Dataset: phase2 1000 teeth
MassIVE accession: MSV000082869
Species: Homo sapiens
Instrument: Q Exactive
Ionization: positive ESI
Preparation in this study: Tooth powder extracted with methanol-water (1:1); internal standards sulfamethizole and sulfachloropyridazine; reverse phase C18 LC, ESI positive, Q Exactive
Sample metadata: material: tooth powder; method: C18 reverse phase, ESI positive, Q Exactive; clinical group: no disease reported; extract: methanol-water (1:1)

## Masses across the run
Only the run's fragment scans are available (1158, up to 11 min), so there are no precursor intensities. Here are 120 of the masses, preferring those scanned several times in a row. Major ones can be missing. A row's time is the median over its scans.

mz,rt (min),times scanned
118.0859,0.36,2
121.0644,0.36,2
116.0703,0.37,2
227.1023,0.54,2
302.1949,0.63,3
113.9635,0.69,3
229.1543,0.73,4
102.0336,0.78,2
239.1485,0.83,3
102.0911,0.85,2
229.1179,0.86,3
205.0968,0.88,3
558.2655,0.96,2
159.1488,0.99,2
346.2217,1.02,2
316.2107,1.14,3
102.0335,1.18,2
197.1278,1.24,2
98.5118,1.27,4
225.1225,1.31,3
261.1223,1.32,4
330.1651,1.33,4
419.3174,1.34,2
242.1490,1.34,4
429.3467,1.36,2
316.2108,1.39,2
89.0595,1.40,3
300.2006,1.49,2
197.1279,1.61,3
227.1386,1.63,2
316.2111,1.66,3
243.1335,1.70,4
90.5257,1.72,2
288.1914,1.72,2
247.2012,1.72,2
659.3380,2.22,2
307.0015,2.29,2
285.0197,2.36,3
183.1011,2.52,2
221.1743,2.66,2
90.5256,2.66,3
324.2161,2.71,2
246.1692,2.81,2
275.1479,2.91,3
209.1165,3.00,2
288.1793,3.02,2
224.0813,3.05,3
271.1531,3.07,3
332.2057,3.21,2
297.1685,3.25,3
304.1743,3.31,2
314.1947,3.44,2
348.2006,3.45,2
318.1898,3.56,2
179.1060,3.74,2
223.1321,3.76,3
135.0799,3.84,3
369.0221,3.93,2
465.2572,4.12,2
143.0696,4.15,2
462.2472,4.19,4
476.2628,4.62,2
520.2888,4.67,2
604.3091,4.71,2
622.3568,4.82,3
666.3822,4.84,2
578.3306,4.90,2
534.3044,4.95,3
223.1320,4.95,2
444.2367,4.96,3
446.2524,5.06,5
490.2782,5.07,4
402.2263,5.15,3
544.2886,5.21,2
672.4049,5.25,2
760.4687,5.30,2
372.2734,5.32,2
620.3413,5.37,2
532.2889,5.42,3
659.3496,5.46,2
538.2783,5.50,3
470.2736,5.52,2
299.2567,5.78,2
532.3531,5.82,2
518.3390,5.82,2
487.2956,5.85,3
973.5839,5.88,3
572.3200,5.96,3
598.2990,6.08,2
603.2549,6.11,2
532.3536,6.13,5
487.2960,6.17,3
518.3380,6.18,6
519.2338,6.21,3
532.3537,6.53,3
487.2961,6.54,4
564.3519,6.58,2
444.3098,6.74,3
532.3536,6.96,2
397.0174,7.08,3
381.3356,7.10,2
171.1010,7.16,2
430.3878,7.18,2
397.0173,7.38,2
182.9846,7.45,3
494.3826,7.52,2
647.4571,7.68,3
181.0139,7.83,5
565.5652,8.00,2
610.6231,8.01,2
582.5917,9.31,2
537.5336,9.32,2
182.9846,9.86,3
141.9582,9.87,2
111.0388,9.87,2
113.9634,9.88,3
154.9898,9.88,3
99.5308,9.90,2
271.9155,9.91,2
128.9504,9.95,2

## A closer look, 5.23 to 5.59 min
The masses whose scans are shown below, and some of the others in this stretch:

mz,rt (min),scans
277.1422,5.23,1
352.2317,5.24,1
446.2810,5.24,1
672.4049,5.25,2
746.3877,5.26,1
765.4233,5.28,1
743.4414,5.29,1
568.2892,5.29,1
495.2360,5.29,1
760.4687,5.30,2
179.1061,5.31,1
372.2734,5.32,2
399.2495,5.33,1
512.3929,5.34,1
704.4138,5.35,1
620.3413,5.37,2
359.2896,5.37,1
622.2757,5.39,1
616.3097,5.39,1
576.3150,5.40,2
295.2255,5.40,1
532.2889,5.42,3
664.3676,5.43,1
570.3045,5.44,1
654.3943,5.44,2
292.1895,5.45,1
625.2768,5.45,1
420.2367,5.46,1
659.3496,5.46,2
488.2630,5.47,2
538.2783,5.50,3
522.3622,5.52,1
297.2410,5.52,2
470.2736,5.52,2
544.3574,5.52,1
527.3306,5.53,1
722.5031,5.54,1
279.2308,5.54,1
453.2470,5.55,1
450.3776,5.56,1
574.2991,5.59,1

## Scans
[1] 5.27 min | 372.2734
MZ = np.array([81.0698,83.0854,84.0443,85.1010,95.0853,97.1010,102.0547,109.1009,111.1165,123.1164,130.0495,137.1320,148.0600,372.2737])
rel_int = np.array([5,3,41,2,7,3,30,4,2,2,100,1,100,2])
Ion C20H38NO5+, likely [M+H]+ of C20H37NO5; structure open. Estimated probability 1.00. Class: Carboxylic acids and derivatives.
Chance of each structure for C20H37NO5 [M+H]+:
  2-(pentadecanoylamino)pentanedioic acid, CCCCCCCCCCCCCCC(=O)NC(CCC(=O)O)C(=O)O (in silico) 0.10
  none of these 0.90
Fragment ions:
  81.0698 = C6H9+
  84.0443 = C4H6NO+
  95.0853 = C7H11+
  102.0547 = C4H8NO2+
  130.0495 = C5H8NO3+
  148.0600 = C5H10NO4+
  372.2737 = C20H38NO5+ precursor

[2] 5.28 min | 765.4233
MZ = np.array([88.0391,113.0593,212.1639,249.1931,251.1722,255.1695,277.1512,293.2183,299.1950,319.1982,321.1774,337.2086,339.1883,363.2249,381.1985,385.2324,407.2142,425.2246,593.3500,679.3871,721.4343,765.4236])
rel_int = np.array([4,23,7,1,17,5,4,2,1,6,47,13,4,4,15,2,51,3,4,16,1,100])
Fragments with one fitting formula: 113.0593 C6H9O2+, 88.0391 C3H6NO2+.

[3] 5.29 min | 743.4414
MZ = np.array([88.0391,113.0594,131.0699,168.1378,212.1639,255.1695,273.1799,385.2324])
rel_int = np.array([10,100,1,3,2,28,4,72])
Fragments with one fitting formula: 113.0594 C6H9O2+, 88.0391 C3H6NO2+. Tentative formulas, best first: C36H63N4O12+, score 0.13.

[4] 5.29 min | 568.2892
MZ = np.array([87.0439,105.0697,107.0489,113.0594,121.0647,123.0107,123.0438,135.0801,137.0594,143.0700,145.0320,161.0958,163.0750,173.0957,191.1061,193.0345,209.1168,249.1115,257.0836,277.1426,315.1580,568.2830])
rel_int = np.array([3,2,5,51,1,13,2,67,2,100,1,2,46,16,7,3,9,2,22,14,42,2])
Tentative formulas, best first: C32H42NO8+, score 0.69. Under C32H42NO8+: assigned ions: 315.1580 C19H23O4+, 277.1426 C16H21O4+, 209.1168 C12H17O3+, 191.1061 C12H15O2+, 173.0957 C12H13O+, 163.0750 C10H11O2+, 143.0700 C7H11O3+, 135.0801 C9H11O+, 113.0594 C6H9O2+, 107.0489 C7H7O+.

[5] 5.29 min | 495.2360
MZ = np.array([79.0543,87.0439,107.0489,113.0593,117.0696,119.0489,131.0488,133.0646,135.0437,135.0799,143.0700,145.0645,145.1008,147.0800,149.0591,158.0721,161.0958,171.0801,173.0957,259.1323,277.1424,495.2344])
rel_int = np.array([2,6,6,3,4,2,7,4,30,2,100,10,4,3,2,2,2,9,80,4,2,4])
Ion formula C29H35O7+; adduct and structure open. Estimated probability 1.00. Class: Benzene and substituted derivatives.
Fragment ions:
  87.0439 = C4H7O2+
  107.0489 = C7H7O+
  117.0696 = C9H9+
  131.0488 = C9H7O+
  135.0437 = C8H7O2+
  143.0700 = C7H11O3+
  145.0645 = C10H9O+
  145.1008 = C11H13+
  171.0801 = C12H11O+
  173.0957 = C12H13O+
  259.1323 = C16H19O3+
  495.2344 = C29H35O7+ precursor

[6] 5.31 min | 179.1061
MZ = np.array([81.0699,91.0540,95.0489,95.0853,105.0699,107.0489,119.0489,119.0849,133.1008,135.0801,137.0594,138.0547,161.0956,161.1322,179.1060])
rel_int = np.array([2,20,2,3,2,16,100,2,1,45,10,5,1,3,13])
Ion formula C11H15O2+; adduct and structure open. Possibly formed in the source. Estimated probability 0.99.
Fragment ions:
  91.0540 = C7H7+ (loss of C4H8O2)
  107.0489 = C7H7O+ (loss of C4H8O)
  119.0489 = C8H7O+ (loss of C3H8O)
  135.0801 = C9H11O+ (loss of C2H4O)
  137.0594 = C8H9O2+ (loss of C3H6)
  179.1060 = C11H15O2+ precursor

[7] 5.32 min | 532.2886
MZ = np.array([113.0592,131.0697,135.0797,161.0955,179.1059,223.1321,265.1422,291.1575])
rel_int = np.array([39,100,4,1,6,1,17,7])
Ion C29H42NO8+, likely [M+NH4]+ of C29H38O8; structure open. Estimated probability 0.94. Class: Benzene and substituted derivatives.
Fragment ions:
  113.0592 = C6H9O2+
  131.0697 = C6H11O3+
  179.1059 = C11H15O2+
  265.1422 = C15H21O4+
  291.1575 = C17H23O4+

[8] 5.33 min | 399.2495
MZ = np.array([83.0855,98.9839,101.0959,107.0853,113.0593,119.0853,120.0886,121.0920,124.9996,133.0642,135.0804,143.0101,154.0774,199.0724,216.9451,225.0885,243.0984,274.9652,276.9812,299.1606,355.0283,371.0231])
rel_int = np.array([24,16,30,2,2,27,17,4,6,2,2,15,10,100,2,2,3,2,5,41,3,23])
C18H39O7P, [M+H]+: Tri(butoxyethyl)phosphate or an isomer (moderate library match). CCCCOCCOP(=O)(OCCOCCCC)OCCOCCCC. Compound class: Organic phosphoric acids and derivatives.
Fragment ions:
  83.0855 = C6H11+
  98.9839 = H4O4P+
  101.0959 = C6H13O+
  124.9996 = C2H6O4P+
  143.0101 = C2H8O5P+
  199.0724 = C6H16O5P+
  225.0885 = C8H18O5P+
  243.0984 = C8H20O6P+
  299.1606 = C12H28O6P+

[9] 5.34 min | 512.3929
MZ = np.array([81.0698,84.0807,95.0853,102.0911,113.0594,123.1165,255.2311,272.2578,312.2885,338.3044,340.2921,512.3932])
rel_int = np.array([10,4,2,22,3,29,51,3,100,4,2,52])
Ion formula probably C29H54NO6+. Estimated probability 0.77.
Fragment ions:
  81.0698 = C6H9+
  84.0807 = C5H10N+
  102.0911 = C5H12NO+
  123.1165 = C9H15+
  255.2311 = C16H31O2+
  312.2885 = C19H38NO2+
  338.3044 = C21H40NO2+
  512.3932 = C29H54NO6+ precursor

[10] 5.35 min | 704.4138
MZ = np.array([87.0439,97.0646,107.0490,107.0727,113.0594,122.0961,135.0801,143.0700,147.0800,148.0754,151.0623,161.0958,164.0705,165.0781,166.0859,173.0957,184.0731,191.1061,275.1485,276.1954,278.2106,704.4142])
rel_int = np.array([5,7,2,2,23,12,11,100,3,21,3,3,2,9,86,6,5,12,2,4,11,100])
Ion formula probably C42H58NO8+. Estimated probability 0.58.
Fragment ions:
  87.0439 = C4H7O2+
  97.0646 = C6H9O+
  113.0594 = C6H9O2+
  135.0801 = C9H11O+
  143.0700 = C7H11O3+
  166.0859 = C9H12NO2+
  173.0957 = C12H13O+
  191.1061 = C12H15O2+
  278.2106 = C17H28NO2+
  704.4142 = C42H58NO8+ precursor

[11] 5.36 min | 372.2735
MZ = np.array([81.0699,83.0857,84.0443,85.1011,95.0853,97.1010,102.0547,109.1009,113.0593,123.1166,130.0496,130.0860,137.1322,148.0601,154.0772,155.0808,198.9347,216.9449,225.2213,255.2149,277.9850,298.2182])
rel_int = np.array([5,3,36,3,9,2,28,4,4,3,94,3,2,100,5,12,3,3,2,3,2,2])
Ion C20H38NO5+, likely [M+H]+ of C20H37NO5; structure open. Estimated probability 0.99. Class: Carboxylic acids and derivatives.
Chance of each structure for C20H37NO5 [M+H]+:
  2-(pentadecanoylamino)pentanedioic acid, CCCCCCCCCCCCCCC(=O)NC(CCC(=O)O)C(=O)O (in silico) 0.10
  none of these 0.90
Fragment ions:
  81.0699 = C6H9+
  84.0443 = C4H6NO+
  95.0853 = C7H11+
  102.0547 = C4H8NO2+
  109.1009 = C8H13+
  113.0593 = C6H9O2+
  130.0496 = C5H8NO3+
  148.0601 = C5H10NO4+

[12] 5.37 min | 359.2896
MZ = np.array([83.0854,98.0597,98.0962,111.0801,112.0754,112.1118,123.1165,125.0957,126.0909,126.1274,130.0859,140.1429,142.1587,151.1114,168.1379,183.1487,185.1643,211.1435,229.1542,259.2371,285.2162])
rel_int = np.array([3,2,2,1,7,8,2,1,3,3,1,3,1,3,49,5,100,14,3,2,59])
Ion C19H39N2O4+, likely [M+H]+ of C19H38N2O4; structure open. Estimated probability 0.99.
Chance of each structure for C19H38N2O4 [M+H]+:
  butyl N-[9-(butoxycarbonylamino)nonyl]carbamate, CCCCOC(=O)NCCCCCCCCCNC(=O)OCCCC 0.24
  none of these 0.76
Fragment ions:
  112.0754 = C6H10NO+
  112.1118 = C7H14N+
  168.1379 = C10H18NO+
  183.1487 = C10H19N2O+
  185.1643 = C10H21N2O+
  285.2162 = C15H29N2O3+ (loss of C4H10O)

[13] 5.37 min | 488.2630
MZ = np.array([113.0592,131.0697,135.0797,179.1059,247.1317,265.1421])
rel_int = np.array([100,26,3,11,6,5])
Ion C27H38NO7+, likely [M+NH4]+ of C27H34O7; structure open. Estimated probability 0.98. Class: Benzene and substituted derivatives.
Fragment ions:
  113.0592 = C6H9O2+
  131.0697 = C6H11O3+
  179.1059 = C11H15O2+
  247.1317 = C15H19O3+
  265.1421 = C15H21O4+

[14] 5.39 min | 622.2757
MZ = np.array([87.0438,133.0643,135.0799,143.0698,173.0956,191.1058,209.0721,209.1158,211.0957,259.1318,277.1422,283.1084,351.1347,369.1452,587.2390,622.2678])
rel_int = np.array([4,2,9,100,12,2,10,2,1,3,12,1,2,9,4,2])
Ion C32H45ClNO9+, likely [M+NH4]+ of C32H41ClO9; structure open. Estimated probability 0.89. Class: Benzene and substituted derivatives.
Chance of each structure for C32H41ClO9 [M+NH4]+:
  C=C(C)C(=O)OCC(O)COc1ccc(C(C)(C)c2ccc(OCC(CCl)OCC(O)COC(=O)C(=C)C)cc2)cc1 (in silico) 0.12
  none of these 0.88
Fragment ions:
  87.0438 = C4H7O2+
  135.0799 = C9H11O+
  143.0698 = C7H11O3+
  173.0956 = C12H13O+
  209.0721 = C12H14ClO+
  277.1422 = C16H21O4+
  369.1452 = C19H26ClO5+
  587.2390 = C32H40ClO8+ (loss of H2O + NH3)

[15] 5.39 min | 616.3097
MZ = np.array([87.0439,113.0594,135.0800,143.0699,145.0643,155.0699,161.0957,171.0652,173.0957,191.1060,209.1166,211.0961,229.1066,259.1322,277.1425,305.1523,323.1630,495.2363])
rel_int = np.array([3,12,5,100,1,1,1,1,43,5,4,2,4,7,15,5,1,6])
Ion C33H46NO10+, likely [M+NH4]+ of C33H42O10; structure open. Estimated probability 0.95. Class: Benzene and substituted derivatives.
Fragment ions:
  113.0594 = C6H9O2+
  135.0800 = C9H11O+
  143.0699 = C7H11O3+
  173.0957 = C12H13O+
  191.1060 = C12H15O2+
  229.1066 = C11H17O5+
  259.1322 = C16H19O3+
  277.1425 = C16H21O4+
  305.1523 = C21H21O2+
  495.2363 = C29H35O7+

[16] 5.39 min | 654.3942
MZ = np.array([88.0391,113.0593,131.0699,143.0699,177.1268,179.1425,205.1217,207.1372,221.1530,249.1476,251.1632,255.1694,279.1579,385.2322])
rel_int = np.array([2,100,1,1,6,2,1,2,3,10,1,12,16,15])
Ion formula probably C33H56N3O10+. Estimated probability 0.80. Class: Carboxylic acids and derivatives.
Fragment ions:
  113.0593 = C6H9O2+
  177.1268 = C12H17O+
  249.1476 = C15H21O3+
  255.1694 = C13H23N2O3+
  279.1579 = C16H23O4+
  385.2322 = C19H33N2O6+

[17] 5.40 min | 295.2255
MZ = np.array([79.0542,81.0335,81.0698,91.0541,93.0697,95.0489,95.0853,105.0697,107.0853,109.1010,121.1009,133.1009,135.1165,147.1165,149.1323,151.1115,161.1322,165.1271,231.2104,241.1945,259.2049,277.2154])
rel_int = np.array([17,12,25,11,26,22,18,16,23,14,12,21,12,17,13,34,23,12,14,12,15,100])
Tentatively the lipid FA 18:3;O (C18H30O3, [M+H]+). Estimated probability 0.55.
Fragment ions:
  79.0542 = C6H7+
  81.0335 = C5H5O+
  81.0698 = C6H9+
  91.0541 = C7H7+
  93.0697 = C7H9+
  95.0489 = C6H7O+
  95.0853 = C7H11+
  105.0697 = C8H9+
  107.0853 = C8H11+
  109.1010 = C8H13+
  121.1009 = C9H13+
  133.1009 = C10H13+
  135.1165 = C10H15+
  147.1165 = C11H15+
  149.1323 = C11H17+
  151.1115 = C10H15O+
  161.1322 = C12H17+
  165.1271 = C11H17O+
  231.2104 = C17H27+ (loss of CH2O2 + H2O)
  241.1945 = C18H25+ (loss of 3 H2O)
  259.2049 = C18H27O+ (loss of 2 H2O)
  277.2154 = C18H29O2+ (loss of H2O)

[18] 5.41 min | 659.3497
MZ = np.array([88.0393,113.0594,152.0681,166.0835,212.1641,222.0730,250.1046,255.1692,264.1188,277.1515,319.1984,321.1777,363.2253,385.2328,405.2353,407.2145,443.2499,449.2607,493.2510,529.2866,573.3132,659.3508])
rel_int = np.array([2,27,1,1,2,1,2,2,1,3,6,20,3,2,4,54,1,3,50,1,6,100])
Ion C33H52N2NaO10+, likely [M+Na]+ of C33H52N2O10; structure open. Estimated probability 0.87.
Fragment ions:
  113.0594 = C6H9O2+
  277.1515 = C13H22N2NaO3+
  319.1984 = C16H28N2NaO3+
  321.1777 = C15H26N2NaO4+
  405.2353 = C20H34N2NaO5+
  407.2145 = C19H32N2NaO6+
  449.2607 = C22H38N2NaO6+
  659.3508 = C33H52N2NaO10+ precursor

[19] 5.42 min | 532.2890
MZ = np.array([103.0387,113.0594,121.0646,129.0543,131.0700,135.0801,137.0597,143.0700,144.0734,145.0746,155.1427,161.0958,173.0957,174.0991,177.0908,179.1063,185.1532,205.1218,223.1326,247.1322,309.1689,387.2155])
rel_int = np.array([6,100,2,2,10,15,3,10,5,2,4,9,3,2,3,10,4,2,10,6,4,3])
Ion C29H42NO8+, likely [M+NH4]+ of C29H38O8; structure open. Estimated probability 0.86. Class: Benzene and substituted derivatives.
Fragment ions:
  103.0387 = C4H7O3+
  113.0594 = C6H9O2+
  131.0700 = C6H11O3+
  135.0801 = C9H11O+
  143.0700 = C7H11O3+
  155.1427 = C10H19O+
  161.0958 = C11H13O+
  179.1063 = C11H15O2+
  223.1326 = C13H19O3+
  247.1322 = C15H19O3+

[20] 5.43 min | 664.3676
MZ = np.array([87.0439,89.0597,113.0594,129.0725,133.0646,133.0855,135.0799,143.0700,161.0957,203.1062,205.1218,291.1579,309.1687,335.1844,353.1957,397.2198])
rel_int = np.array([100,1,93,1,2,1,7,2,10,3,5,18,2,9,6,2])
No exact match. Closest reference: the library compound, C=C(C)C(=O)OCCOCCOCCOc1ccc(C(C)(C)c2ccc(OCCOCCOCCOC(=O)C(=C)C)cc2)cc1 ([M+NH4]+ 646.3586), shifted by +18.0106 (+H2O). Ion formula C35H54NO11+. Treat the relationship as a lead only.
Fragment ions:
  87.0439 = C4H7O2+
  113.0594 = C6H9O2+
  135.0799 = C9H11O+
  161.0957 = C11H13O+
  205.1218 = C13H17O2+
  291.1579 = C17H23O4+
  309.1687 = C17H25O5+
  335.1844 = C19H27O5+
  353.1957 = C19H29O6+
  397.2198 = C21H33O7+

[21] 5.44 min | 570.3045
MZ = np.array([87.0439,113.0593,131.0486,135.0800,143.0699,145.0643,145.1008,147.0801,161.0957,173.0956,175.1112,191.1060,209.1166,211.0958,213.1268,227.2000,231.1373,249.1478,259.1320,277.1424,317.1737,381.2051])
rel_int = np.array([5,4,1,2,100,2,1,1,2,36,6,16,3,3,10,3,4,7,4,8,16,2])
Ion C32H44NO8+, likely [M+NH4]+ of C32H40O8; structure open. Estimated probability 0.97. Class: Benzene and substituted derivatives.
Fragment ions:
  87.0439 = C4H7O2+
  143.0699 = C7H11O3+
  173.0956 = C12H13O+
  175.1112 = C12H15O+
  191.1060 = C12H15O2+
  213.1268 = C15H17O+
  231.1373 = C15H19O2+
  249.1478 = C15H21O3+
  277.1424 = C16H21O4+
  317.1737 = C19H25O4+

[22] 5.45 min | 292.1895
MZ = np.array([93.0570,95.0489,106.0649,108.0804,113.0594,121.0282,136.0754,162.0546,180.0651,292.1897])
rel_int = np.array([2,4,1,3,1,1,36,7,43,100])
Ion C17H26NO3+, likely [M+H]+ of C17H25NO3; structure open. Estimated probability 0.97. Class: Benzene and substituted derivatives.
Chance of each structure for C17H25NO3 [M+H]+:
  octyl 4-acetamidobenzoate, CCCCCCCCOC(=O)c1ccc(NC(C)=O)cc1 (in silico) 0.14
  CCCCCCCCOC(=O)c1ccc(N(C)C=O)cc1 (in silico) 0.05
  none of these 0.81
Fragment ions:
  95.0489 = C6H7O+
  108.0804 = C7H10N+
  136.0754 = C8H10NO+
  162.0546 = C9H8NO2+
  180.0651 = C9H10NO3+
  292.1897 = C17H26NO3+ precursor

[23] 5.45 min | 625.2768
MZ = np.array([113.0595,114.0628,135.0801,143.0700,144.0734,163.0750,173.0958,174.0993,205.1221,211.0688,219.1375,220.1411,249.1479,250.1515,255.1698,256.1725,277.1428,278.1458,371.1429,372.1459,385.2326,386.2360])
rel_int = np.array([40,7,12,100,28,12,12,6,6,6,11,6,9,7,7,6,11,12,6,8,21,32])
Likely Benzyl butyl phthalate, CCCCOC(=O)c1ccccc1C(=O)OCc1ccccc1 or a close isomer (C19H20O4, [2M+H]+). Another ion of the same compound would help confirm this. Estimated probability 0.71.
Fragment ions:
  113.0595 = C6H9O2+
  135.0801 = C9H11O+
  143.0700 = C7H11O3+
  163.0750 = C10H11O2+
  173.0958 = C12H13O+
  205.1221 = C13H17O2+
  219.1375 = C14H19O2+
  249.1479 = C15H21O3+
  277.1428 = C16H21O4+
  371.1429 = C28H19O+

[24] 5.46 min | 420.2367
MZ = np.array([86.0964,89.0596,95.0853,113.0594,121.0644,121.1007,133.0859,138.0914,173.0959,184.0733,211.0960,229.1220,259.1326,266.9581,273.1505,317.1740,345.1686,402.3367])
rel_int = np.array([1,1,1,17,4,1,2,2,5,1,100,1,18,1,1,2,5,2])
Ion C23H34NO6+, likely [M+NH4]+ of C23H30O6; structure open. Estimated probability 0.97. Class: Benzene and substituted derivatives.
Fragment ions:
  113.0594 = C6H9O2+
  173.0959 = C12H13O+
  211.0960 = C11H15O4+
  259.1326 = C16H19O3+
  345.1686 = C20H25O5+ (loss of C3H9NO)

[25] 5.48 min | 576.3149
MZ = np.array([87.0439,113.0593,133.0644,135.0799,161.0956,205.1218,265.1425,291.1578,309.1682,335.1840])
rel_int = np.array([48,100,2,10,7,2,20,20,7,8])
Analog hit: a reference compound | C=C(C)C(=O)OCCOCCOCCOc1ccc(C(C)(C)c2ccc(OCCOCCOCCOC(=O)C(=C)C)cc2)cc1 | [M+NH4]+ | delta -70.0419 | -C4H6O. So [M+NH4]+ of C31H42O9. The formula is firmer than the structure.
Fragment ions:
  87.0439 = C4H7O2+
  113.0593 = C6H9O2+
  135.0799 = C9H11O+
  161.0956 = C11H13O+
  205.1218 = C13H17O2+
  265.1425 = C15H21O4+
  291.1578 = C17H23O4+
  309.1682 = C17H25O5+
  335.1840 = C19H27O5+

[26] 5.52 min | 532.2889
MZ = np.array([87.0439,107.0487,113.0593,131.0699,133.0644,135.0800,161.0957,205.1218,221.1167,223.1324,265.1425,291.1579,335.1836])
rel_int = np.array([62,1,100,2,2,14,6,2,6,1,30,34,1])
Ion C29H42NO8+, likely [M+NH4]+ of C29H38O8; structure open. Estimated probability 0.99. Class: Benzene and substituted derivatives.
Chance of each structure for C29H38O8 [M+NH4]+:
  C=C(C)C(=O)OCCOCCOc1ccc(C(C)(C)c2ccc(OCCOCCOC(C)=O)cc2)cc1 (in silico) 0.22
  none of these 0.78
Fragment ions:
  87.0439 = C4H7O2+
  113.0593 = C6H9O2+
  135.0800 = C9H11O+
  161.0957 = C11H13O+
  221.1167 = C13H17O3+
  265.1425 = C15H21O4+
  291.1579 = C17H23O4+

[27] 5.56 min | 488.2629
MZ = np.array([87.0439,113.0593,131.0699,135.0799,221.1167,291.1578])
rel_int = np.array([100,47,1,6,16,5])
Ion C27H38NO7+, likely [M+NH4]+ of C27H34O7; structure open. Estimated probability 0.99. Class: Benzene and substituted derivatives.
Chance of each structure for C27H34O7 [M+NH4]+:
  C=C(C)C(=O)OCCOCCOc1ccc(C(C)(C)c2ccc(OCCOC(C)=O)cc2)cc1 (in silico) 0.23
  none of these 0.77
Fragment ions:
  87.0439 = C4H7O2+
  113.0593 = C6H9O2+
  135.0799 = C9H11O+
  221.1167 = C13H17O3+
  291.1578 = C17H23O4+

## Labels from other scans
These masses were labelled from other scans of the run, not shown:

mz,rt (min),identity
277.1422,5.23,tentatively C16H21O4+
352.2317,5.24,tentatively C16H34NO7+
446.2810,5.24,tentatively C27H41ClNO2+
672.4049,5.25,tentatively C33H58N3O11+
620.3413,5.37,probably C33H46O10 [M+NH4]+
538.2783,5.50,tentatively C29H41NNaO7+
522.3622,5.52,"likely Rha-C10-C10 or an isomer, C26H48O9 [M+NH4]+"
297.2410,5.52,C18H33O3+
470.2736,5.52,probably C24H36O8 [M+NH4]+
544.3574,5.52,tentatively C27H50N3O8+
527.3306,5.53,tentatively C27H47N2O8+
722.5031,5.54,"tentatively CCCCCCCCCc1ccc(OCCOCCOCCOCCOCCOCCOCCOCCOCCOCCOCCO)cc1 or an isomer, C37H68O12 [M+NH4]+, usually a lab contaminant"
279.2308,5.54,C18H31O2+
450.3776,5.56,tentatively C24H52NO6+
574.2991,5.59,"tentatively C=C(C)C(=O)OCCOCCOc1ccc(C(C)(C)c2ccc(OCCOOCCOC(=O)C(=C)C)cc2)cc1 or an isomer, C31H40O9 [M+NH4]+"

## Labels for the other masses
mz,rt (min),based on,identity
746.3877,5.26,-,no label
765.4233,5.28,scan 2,no label
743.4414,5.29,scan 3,no label
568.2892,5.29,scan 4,no label
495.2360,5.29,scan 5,C29H35O7+
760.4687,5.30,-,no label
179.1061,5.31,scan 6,C11H15O2+
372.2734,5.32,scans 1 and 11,probably C20H37NO5 [M+H]+
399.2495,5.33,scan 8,"tentatively Tri(butoxyethyl)phosphate or an isomer, C18H39O7P [M+H]+, usually a lab contaminant"
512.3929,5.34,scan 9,tentatively C29H54NO6+
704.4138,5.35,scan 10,tentatively C42H58NO8+
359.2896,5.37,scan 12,probably C19H38N2O4 [M+H]+
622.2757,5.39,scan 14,probably C32H41ClO9 [M+NH4]+
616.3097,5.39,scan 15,probably C33H42O10 [M+NH4]+
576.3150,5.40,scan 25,probably C31H42O9 [M+NH4]+
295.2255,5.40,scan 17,"tentatively FA 18:3;O, C18H30O3 [M+H]+"
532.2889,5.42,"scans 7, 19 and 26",probably C29H38O8 [M+NH4]+
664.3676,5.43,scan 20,C35H54NO11+
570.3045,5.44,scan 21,probably C32H40O8 [M+NH4]+
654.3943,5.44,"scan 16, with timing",probably [M+NH4]+ of the molecule that gives 659.3496 (C33H52N2O10)
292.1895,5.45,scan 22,probably C17H25NO3 [M+H]+
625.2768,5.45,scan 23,"likely Benzyl butyl phthalate or an isomer, C19H20O4 [2M+H]+, usually a lab contaminant"
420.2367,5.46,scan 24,probably C23H30O6 [M+NH4]+
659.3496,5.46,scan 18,probably C33H52N2O10 [M+Na]+
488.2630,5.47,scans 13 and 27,probably C27H34O7 [M+NH4]+
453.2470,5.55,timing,probably [M+H]+ of the molecule that gives 470.2736 (C24H36O8)

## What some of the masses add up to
- At 5.46 min, 2 masses probably come from one molecule, C33H52N2O10: 659.3496 [M+Na]+ and 654.3943 [M+NH4]+.
- At 5.52 min, 2 masses probably come from one molecule, C24H36O8: 470.2736 [M+NH4]+ and 453.2470 [M+H]+.